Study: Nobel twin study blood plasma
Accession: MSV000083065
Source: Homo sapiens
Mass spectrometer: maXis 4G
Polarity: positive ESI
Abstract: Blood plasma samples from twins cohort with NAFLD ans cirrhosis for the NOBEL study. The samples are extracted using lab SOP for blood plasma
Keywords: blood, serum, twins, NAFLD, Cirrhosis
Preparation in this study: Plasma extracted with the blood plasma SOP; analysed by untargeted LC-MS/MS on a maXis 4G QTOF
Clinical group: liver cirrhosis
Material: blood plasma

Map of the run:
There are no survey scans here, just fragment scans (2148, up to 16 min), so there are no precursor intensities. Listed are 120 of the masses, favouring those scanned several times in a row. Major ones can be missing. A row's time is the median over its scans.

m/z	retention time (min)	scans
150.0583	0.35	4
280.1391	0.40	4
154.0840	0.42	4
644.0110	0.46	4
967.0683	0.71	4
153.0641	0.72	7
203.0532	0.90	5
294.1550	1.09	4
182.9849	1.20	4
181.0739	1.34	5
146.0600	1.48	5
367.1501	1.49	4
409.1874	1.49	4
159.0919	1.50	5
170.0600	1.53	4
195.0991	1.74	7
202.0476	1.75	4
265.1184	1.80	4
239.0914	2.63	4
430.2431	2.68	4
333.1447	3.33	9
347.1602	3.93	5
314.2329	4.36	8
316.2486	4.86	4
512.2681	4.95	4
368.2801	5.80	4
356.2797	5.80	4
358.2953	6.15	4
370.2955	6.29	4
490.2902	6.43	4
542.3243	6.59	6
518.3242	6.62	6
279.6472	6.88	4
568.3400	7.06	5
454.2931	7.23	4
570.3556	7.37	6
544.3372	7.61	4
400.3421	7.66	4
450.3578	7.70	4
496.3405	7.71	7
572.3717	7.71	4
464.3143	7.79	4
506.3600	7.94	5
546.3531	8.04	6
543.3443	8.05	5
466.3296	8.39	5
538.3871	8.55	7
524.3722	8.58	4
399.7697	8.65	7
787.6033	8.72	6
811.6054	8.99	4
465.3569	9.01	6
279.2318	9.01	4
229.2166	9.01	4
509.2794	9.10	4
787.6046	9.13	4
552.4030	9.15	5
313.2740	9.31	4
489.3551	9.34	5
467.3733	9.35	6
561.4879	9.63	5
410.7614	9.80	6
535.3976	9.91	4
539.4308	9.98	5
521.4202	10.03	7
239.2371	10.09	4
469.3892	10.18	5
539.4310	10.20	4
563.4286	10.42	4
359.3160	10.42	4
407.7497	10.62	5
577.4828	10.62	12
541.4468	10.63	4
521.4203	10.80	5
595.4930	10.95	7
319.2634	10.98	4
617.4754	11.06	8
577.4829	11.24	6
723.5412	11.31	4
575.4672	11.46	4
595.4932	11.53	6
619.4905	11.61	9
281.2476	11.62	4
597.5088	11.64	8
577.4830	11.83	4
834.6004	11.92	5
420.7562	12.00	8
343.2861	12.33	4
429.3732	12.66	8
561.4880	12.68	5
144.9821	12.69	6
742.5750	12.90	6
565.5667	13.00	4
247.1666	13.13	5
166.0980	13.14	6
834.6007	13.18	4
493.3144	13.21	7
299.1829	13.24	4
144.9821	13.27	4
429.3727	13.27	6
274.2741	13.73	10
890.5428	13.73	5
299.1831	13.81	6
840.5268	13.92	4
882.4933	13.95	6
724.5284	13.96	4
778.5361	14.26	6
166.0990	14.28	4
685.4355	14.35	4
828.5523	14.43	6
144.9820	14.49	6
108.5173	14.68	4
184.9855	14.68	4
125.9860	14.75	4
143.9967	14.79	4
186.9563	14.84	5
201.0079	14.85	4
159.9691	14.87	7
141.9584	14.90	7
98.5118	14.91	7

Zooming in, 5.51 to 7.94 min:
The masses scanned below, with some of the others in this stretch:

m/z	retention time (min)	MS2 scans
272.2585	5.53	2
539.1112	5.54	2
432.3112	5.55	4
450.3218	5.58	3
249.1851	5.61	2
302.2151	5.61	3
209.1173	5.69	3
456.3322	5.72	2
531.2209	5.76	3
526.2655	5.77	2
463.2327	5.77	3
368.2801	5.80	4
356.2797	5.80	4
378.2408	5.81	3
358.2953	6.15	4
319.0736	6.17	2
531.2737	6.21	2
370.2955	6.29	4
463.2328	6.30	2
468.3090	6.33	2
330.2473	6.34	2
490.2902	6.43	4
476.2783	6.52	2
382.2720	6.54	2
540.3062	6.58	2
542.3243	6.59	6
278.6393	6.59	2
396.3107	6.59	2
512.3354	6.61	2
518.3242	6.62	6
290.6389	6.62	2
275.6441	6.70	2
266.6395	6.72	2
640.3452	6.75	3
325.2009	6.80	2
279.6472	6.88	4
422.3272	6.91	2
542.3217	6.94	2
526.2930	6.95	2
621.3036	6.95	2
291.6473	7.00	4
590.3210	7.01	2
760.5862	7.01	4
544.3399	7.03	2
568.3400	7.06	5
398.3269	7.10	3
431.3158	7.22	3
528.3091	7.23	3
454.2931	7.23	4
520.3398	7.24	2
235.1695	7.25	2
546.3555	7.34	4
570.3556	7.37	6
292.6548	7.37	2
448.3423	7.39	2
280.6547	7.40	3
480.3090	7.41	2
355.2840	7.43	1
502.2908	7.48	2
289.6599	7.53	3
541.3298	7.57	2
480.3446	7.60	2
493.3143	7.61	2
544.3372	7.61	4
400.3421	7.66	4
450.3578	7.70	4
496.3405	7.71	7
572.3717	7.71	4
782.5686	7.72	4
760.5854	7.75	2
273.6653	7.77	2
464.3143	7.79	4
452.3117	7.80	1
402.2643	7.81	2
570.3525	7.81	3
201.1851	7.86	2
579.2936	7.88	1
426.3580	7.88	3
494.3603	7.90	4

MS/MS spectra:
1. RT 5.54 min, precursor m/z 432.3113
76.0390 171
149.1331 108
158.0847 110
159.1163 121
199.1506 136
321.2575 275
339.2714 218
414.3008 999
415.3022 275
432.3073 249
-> Composition C26H42NO4+; not identified further. Estimated probability 1.00.
Fragment ions:
- 76.0390 = C2H6NO2+
- 149.1331 = C11H17+
- 159.1163 = C12H15+
- 321.2575 = C24H33+
- 414.3008 = C26H40NO3+ (loss of H2O)
- 432.3073 = C26H42NO4+ (precursor)

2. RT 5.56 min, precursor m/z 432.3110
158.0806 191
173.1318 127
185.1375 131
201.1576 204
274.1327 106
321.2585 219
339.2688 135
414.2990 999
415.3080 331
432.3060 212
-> Composition C26H42NO4+; not identified further. Estimated probability 1.00.
Fragment ions:
- 158.0806 = C7H12NO3+
- 173.1318 = C13H17+
- 321.2585 = C24H33+
- 339.2688 = C24H35O+ (loss of C2H7NO3)
- 414.2990 = C26H40NO3+ (loss of H2O)
- 415.3080 = C26H41NO3+•
- 432.3060 = C26H42NO4+ (precursor)

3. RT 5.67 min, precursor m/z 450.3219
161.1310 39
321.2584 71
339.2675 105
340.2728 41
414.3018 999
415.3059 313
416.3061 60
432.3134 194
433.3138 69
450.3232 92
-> Putatively Glycoursodeoxycholic acid (C26H43NO5, [M+H]+): CC(CCC(=O)NCC(=O)O)C1CCC2C3C(O)CC4CC(O)CCC4(C)C3CCC12C.
Fragment ions:
- 321.2584 = C24H33+
- 339.2675 = C24H35O+
- 450.3232 = C26H44NO5+ (precursor)

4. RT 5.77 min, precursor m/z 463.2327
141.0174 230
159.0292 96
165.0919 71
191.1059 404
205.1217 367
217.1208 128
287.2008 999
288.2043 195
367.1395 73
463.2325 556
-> Composition C25H35O8+; not identified further. Estimated probability 0.98.
Fragment ions:
- 141.0174 = C6H5O4+
- 159.0292 = C6H7O5+
- 191.1059 = C12H15O2+
- 205.1217 = C13H17O2+
- 287.2008 = C19H27O2+ (loss of C6H8O6)
- 367.1395 = C18H23O8+ (loss of C7H12)
- 463.2325 = C25H35O8+ (precursor)

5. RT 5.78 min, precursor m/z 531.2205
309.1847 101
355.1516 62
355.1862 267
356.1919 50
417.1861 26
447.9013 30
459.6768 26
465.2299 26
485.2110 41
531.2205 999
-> Composition C26H36NaO10+; not identified further. Estimated probability 0.91.
Fragment ions:
- 309.1847 = C21H25O2+
- 355.1516 = C19H24NaO5+ (loss of C7H12O5)
- 355.1862 = C20H28NaO4+ (loss of C6H8O6)
- 531.2205 = C26H36NaO10+ (precursor)

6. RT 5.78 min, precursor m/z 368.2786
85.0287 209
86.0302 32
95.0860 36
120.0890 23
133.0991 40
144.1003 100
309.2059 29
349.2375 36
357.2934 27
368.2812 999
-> Lipid: CAR 14:2 (C21H37NO4, [M+H]+).
Fragment ions:
- 85.0287 = C4H5O2+
- 95.0860 = C7H11+
- 309.2059 = C18H29O4+ (loss of C3H9N)
- 368.2812 = C21H38NO4+ (precursor)

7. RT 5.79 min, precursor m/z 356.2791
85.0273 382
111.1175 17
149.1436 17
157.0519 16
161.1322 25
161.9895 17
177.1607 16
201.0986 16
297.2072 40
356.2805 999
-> Level 3: CAR 13:1 | C20H37NO4 | [M+H]+.
Fragment ions:
- 111.1175 = C8H15+
- 161.1322 = C12H17+
- 356.2805 = C20H38NO4+ (precursor)

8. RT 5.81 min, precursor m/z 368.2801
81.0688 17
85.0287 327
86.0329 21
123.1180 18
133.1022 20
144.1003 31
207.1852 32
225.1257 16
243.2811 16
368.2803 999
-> Composition C21H38NO4+; not identified further. Estimated probability 0.99. Class: Fatty Acyls.
Fragment ions:
- 85.0287 = C4H5O2+
- 368.2803 = C21H38NO4+ (precursor)

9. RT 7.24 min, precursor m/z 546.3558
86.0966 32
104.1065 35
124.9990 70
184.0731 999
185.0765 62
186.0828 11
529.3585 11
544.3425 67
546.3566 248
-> Level 3: LPC 20:3 | C28H52NO7P | [M+H]+.
Fragment ions:
- 124.9990 = C2H6O4P+
- 184.0731 = C5H15NO4P+
- 546.3566 = C28H53NO7P+ (precursor)

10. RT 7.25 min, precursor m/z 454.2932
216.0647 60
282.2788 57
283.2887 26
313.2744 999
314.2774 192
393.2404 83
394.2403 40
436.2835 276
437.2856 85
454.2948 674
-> Level 3: LPE 16:0 | C21H44NO7P | [M+H]+.
Fragment ions:
- 282.2788 = C18H36NO+ (loss of C3H9O6P)
- 313.2744 = C19H37O3+ (loss of C2H8NO4P)
- 393.2404 = C19H38O6P+ (loss of C2H7NO)
- 454.2948 = C21H45NO7P+ (precursor)

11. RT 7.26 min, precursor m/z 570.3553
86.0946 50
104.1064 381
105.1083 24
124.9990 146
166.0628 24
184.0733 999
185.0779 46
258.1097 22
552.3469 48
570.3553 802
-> [M+H]+ of LPC 22:5, C30H52NO7P (rule-based lipid annotation). The chain is known only by its carbons and double bonds.
Fragment ions:
- 104.1064 = C5H14NO+
- 124.9990 = C2H6O4P+
- 184.0733 = C5H15NO4P+
- 570.3553 = C30H53NO7P+ (precursor)

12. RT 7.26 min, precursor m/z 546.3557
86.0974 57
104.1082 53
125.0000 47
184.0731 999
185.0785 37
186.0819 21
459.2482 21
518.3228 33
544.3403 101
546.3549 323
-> Fragments are those of a lysophosphatidylcholine. Mass fits LPC 20:3, C28H52NO7P, as [M+H]+.
Fragment ions:
- 125.0000 = C2H6O4P+
- 184.0731 = C5H15NO4P+
- 546.3549 = C28H53NO7P+ (precursor)

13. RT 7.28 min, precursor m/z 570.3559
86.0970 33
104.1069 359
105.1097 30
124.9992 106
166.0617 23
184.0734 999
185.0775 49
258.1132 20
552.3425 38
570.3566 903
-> Level 3: LPC 22:5 | C30H52NO7P | [M+H]+.
Fragment ions:
- 104.1069 = C5H14NO+
- 124.9992 = C2H6O4P+
- 184.0734 = C5H15NO4P+
- 570.3566 = C30H53NO7P+ (precursor)

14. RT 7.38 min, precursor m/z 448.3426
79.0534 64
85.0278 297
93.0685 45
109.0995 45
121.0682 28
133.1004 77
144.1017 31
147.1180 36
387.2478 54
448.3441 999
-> Composition C27H46NO4+; not identified further. Estimated probability 0.99.
Fragment ions:
- 79.0534 = C6H7+
- 85.0278 = C4H5O2+
- 133.1004 = C10H13+
- 144.1017 = C7H14NO2+
- 448.3441 = C27H46NO4+ (precursor)

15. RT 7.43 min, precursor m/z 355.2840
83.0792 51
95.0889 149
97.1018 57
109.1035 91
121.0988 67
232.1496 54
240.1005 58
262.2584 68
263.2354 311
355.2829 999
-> Composition C21H39O4+; not identified further. May be an in-source fragment.

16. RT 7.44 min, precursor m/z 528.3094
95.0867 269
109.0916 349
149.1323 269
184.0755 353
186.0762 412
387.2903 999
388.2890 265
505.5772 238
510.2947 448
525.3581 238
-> Level 4: C27H47NO7P+.
Fragment ions:
- 149.1323 = C11H17+
- 184.0755 = C12H10NO+
- 186.0762 = C8H12NO4+
- 387.2903 = C25H39O3+ (loss of C2H8NO4P)

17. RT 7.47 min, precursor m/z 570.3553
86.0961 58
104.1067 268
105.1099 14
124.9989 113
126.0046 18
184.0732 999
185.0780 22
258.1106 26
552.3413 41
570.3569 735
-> LPC 22:5, C30H52NO7P, [M+H]+; lysophosphatidylcholine by its class-specific fragments.
Fragment ions:
- 86.0961 = C5H12N+
- 104.1067 = C5H14NO+
- 124.9989 = C2H6O4P+
- 184.0732 = C5H15NO4P+
- 570.3569 = C30H53NO7P+ (precursor)

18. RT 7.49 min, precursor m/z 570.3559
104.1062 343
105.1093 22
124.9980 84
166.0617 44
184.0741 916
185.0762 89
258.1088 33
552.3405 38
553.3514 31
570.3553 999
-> lysophosphatidylcholine; LPC 22:5; C30H52NO7P; [M+H]+.
Fragment ions:
- 104.1062 = C5H14NO+
- 166.0617 = C5H13NO3P+
- 184.0741 = C5H15NO4P+
- 570.3553 = C30H53NO7P+ (precursor)

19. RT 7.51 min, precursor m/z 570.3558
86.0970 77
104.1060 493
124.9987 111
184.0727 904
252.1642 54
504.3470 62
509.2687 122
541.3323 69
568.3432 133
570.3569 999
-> Level 3: LPC 22:5 | C30H52NO7P | [M+H]+.
Fragment ions:
- 86.0970 = C5H12N+
- 104.1060 = C5H14NO+
- 124.9987 = C2H6O4P+
- 184.0727 = C5H15NO4P+
- 570.3569 = C30H53NO7P+ (precursor)

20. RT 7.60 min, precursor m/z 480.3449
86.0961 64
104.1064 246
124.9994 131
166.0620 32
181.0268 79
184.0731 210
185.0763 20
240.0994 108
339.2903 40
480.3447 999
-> Likely formula C24H50NO6P ([M+H]+, ion C24H51NO6P+). Estimated probability 0.98. Class: Glycerophospholipids.
Fragment ions:
- 86.0961 = C5H12N+
- 104.1064 = C5H14NO+
- 124.9994 = C2H6O4P+
- 166.0620 = C5H13NO3P+
- 184.0731 = C5H15NO4P+
- 240.0994 = C8H19NO5P+
- 480.3447 = C24H51NO6P+ (precursor)

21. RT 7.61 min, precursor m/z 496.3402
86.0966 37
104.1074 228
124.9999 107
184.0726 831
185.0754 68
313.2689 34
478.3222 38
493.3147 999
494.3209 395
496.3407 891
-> lysophosphatidylcholine; LPC 16:0; C24H50NO7P; [M+H]+. Branching and the place of the chain on the backbone are not determined.
Fragment ions:
- 104.1074 = C5H14NO+
- 124.9999 = C2H6O4P+
- 184.0726 = C5H15NO4P+
- 496.3407 = C24H51NO7P+ (precursor)

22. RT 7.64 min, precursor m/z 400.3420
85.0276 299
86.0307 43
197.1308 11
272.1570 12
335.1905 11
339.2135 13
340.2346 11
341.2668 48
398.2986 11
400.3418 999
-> Composition C23H46NO4+; not identified further. Estimated probability 1.00. Class: Fatty Acyls.
Fragment ions:
- 85.0276 = C4H5O2+
- 400.3418 = C23H46NO4+ (precursor)

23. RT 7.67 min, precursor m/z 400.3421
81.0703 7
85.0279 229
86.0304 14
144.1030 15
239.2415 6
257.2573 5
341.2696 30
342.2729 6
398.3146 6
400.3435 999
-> Level 3: CAR 16:0 | C23H45NO4 | [M+H]+. The spectrum gives chain length, not branching or attachment site.
Fragment ions:
- 85.0279 = C4H5O2+
- 341.2696 = C20H37O4+ (loss of C3H9N)
- 400.3435 = C23H46NO4+ (precursor)

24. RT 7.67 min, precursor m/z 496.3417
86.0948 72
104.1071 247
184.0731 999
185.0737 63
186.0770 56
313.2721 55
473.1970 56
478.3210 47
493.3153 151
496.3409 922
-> Lipid: LPC 16:0 (C24H50NO7P, [M+H]+).
Fragment ions:
- 104.1071 = C5H14NO+
- 184.0731 = C5H15NO4P+
- 496.3409 = C24H51NO7P+ (precursor)

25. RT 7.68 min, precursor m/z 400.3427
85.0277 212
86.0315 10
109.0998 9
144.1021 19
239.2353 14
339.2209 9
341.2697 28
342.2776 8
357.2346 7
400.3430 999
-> [M+H]+ of CAR 16:0, C23H45NO4 (rule-based lipid annotation).
Fragment ions:
- 85.0277 = C4H5O2+
- 144.1021 = C7H14NO2+
- 400.3430 = C23H46NO4+ (precursor)

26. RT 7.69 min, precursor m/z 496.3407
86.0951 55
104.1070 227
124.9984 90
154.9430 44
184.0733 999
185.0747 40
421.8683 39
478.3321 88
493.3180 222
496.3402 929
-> [M+H]+ of LPC 16:0, C24H50NO7P (rule-based lipid annotation).
Fragment ions:
- 104.1070 = C5H14NO+
- 184.0733 = C5H15NO4P+
- 496.3402 = C24H51NO7P+ (precursor)

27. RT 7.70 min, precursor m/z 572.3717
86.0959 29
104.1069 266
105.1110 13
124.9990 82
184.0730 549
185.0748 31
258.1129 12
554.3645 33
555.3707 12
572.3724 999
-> Fragments are those of a lysophosphatidylcholine. Mass fits LPC 22:4, C30H54NO7P, as [M+H]+.
Fragment ions:
- 86.0959 = C5H12N+
- 104.1069 = C5H14NO+
- 124.9990 = C2H6O4P+
- 184.0730 = C5H15NO4P+
- 572.3724 = C30H55NO7P+ (precursor)

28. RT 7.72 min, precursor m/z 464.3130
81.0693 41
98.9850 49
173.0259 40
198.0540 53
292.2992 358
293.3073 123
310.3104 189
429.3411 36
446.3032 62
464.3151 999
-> Likely the lipid LPE O-18:2 (C23H46NO6P, [M+H]+). Estimated probability 0.74.
Fragment ions:
- 81.0693 = C6H9+
- 98.9850 = H4O4P+
- 292.2992 = C20H38N+ (loss of C3H9O6P)
- 310.3104 = C20H40NO+ (loss of C3H7O5P)
- 446.3032 = C23H45NO5P+ (loss of H2O)
- 464.3151 = C23H47NO6P+ (precursor)

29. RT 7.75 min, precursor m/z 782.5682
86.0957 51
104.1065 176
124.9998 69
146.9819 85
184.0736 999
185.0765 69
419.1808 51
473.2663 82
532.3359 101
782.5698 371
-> Composition C42H82NNaO8P+; not identified further. Estimated probability 0.98. Class: Glycerophospholipids. This ion alone may not settle the call.
Fragment ions:
- 86.0957 = C5H12N+
- 104.1065 = C5H14NO+
- 146.9819 = C2H5NaO4P+
- 473.2663 = C24H42O7P+
- 532.3359 = C25H52NNaO7P+

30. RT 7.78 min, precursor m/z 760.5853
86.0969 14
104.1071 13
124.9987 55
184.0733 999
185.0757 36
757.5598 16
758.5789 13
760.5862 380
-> Fragments are those of a phosphatidylcholine. Mass fits PC 34:1, C42H82NO8P, as [M+H]+.
Fragment ions:
- 124.9987 = C2H6O4P+
- 184.0733 = C5H15NO4P+

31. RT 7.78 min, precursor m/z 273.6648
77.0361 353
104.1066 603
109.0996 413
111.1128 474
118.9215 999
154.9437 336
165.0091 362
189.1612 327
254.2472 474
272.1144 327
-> Likely inorganic or metal-containing ion. This scan alone may not settle the call. Estimated probability 0.73.

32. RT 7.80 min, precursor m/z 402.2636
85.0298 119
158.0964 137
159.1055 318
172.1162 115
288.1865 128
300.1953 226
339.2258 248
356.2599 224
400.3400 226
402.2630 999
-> Ion formula probably C24H36NO4+.

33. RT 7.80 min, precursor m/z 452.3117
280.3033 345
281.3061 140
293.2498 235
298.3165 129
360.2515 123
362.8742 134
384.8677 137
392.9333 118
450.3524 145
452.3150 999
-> Ion formula probably C22H47NO6P+. This scan alone may not settle the call.

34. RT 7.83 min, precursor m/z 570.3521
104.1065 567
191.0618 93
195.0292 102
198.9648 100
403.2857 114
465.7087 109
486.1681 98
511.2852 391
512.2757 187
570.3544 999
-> Composition C28H54NNaO7P+; not identified further. This scan alone may not settle the call.

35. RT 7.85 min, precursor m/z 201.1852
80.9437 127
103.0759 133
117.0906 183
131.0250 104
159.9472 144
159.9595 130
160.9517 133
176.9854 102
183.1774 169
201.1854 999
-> Likely formula C12H24O2 ([M+H]+, ion C12H25O2+).

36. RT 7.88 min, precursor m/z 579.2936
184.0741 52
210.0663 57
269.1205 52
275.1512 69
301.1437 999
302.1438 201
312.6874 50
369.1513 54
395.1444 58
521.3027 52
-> Ion formula probably C32H44NaO8+. Estimated probability 0.80.
Fragment ions:
- 301.1437 = C18H21O4+
- 369.1513 = C16H26NaO8+

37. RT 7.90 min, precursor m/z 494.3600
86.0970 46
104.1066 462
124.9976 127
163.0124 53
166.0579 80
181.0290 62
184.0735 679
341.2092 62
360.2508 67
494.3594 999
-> Likely the lipid LPC O-17:1 (C25H52NO6P, [M+H]+). Estimated probability 0.74.
Fragment ions:
- 86.0970 = C5H12N+
- 104.1066 = C5H14NO+
- 184.0735 = C5H15NO4P+
- 341.2092 = C15H34O6P+ (loss of C10H19N)
- 494.3594 = C25H53NO6P+ (precursor)

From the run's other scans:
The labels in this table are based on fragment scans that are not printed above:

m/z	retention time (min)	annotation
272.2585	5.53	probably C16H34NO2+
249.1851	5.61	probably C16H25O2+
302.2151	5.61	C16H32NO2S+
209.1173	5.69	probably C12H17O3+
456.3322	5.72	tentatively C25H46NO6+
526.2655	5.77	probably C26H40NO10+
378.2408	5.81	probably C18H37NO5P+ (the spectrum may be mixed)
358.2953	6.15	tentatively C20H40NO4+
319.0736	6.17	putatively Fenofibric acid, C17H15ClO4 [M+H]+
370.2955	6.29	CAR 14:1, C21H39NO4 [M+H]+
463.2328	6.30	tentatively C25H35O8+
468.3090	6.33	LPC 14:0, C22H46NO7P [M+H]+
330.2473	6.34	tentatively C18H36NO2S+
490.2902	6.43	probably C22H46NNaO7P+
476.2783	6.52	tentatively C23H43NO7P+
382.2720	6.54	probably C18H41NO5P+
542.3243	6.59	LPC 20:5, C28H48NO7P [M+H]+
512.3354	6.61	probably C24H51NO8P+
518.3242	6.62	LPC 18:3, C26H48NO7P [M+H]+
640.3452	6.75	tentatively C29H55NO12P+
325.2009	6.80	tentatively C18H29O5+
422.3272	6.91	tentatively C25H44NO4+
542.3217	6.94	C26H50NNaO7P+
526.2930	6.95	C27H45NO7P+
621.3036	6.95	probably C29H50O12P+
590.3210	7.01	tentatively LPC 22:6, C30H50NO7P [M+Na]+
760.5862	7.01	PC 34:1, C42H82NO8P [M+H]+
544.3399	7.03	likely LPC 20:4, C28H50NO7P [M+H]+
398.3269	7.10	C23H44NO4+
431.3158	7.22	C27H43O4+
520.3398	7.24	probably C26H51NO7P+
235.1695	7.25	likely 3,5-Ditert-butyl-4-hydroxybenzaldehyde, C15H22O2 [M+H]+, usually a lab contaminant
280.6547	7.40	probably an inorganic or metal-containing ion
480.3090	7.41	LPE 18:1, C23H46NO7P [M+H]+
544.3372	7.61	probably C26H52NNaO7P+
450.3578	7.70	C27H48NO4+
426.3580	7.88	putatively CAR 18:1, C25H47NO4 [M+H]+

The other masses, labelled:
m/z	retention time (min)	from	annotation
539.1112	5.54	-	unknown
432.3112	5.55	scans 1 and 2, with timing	probably [M+H-H2O]+ of the molecule that gives 450.3218 (putatively Glycoursodeoxycholic acid)
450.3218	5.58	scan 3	putatively Glycoursodeoxycholic acid, C26H43NO5 [M+H]+
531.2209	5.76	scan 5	C26H36NaO10+
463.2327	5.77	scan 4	C25H35O8+
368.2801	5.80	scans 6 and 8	CAR 14:2, C21H37NO4 [M+H]+
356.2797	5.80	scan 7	CAR 13:1, C20H37NO4 [M+H]+
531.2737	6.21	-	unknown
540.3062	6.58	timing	probably [M+Na]+ of the molecule that gives 518.3242 (LPC 18:3)
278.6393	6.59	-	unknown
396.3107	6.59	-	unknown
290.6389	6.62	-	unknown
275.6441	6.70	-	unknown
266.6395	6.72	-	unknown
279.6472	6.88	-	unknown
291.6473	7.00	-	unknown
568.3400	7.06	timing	probably [M+H]+ of the molecule that gives 590.3210 (tentatively LPC 22:6)
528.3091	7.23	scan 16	C27H47NO7P+
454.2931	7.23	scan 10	LPE 16:0, C21H44NO7P [M+H]+
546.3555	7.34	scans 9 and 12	LPC 20:3, C28H52NO7P [M+H]+
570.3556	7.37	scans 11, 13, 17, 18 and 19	LPC 22:5, C30H52NO7P [M+H]+
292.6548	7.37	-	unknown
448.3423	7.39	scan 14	C27H46NO4+
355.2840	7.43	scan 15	probably C21H39O4+
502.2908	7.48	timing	probably [M+Na]+ of the molecule that gives 480.3090 (LPE 18:1)
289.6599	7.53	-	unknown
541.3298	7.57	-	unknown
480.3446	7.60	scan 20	probably C24H50NO6P [M+H]+
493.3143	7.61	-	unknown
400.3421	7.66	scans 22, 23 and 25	CAR 16:0, C23H45NO4 [M+H]+
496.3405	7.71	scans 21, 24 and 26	LPC 16:0, C24H50NO7P [M+H]+
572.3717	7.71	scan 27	LPC 22:4, C30H54NO7P [M+H]+
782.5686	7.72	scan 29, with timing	probably [M+Na]+ of the molecule that gives 760.5854 (PC 34:1)
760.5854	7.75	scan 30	PC 34:1, C42H82NO8P [M+H]+
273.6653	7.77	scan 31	probably an inorganic or metal-containing ion
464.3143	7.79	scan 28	likely LPE O-18:2, C23H46NO6P [M+H]+
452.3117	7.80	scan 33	tentatively C22H47NO6P+
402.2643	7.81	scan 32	tentatively C24H36NO4+
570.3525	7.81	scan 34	probably C28H54NNaO7P+
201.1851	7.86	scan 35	probably C12H24O2 [M+H]+
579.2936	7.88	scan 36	tentatively C32H44NaO8+
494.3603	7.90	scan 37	likely LPC O-17:1, C25H52NO6P [M+H]+

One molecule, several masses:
- At 5.58 min, 2 masses probably come from one molecule, putatively Glycoursodeoxycholic acid (C26H43NO5): 450.3218 [M+H]+ and 432.3112 [M+H-H2O]+.
- At 6.62 min, 2 masses probably come from one molecule, LPC 18:3 (C26H48NO7P): 518.3242 [M+H]+ and 540.3062 [M+Na]+.
- At 7.01 min, 2 masses probably come from one molecule, tentatively LPC 22:6 (C30H50NO7P): 590.3210 [M+Na]+ and 568.3400 [M+H]+.
- At 7.41 min, 2 masses probably come from one molecule, LPE 18:1 (C23H46NO7P): 480.3090 [M+H]+ and 502.2908 [M+Na]+.
- At 7.75 min, 2 masses probably come from one molecule, PC 34:1 (C42H82NO8P): 760.5854 [M+H]+ and 782.5686 [M+Na]+.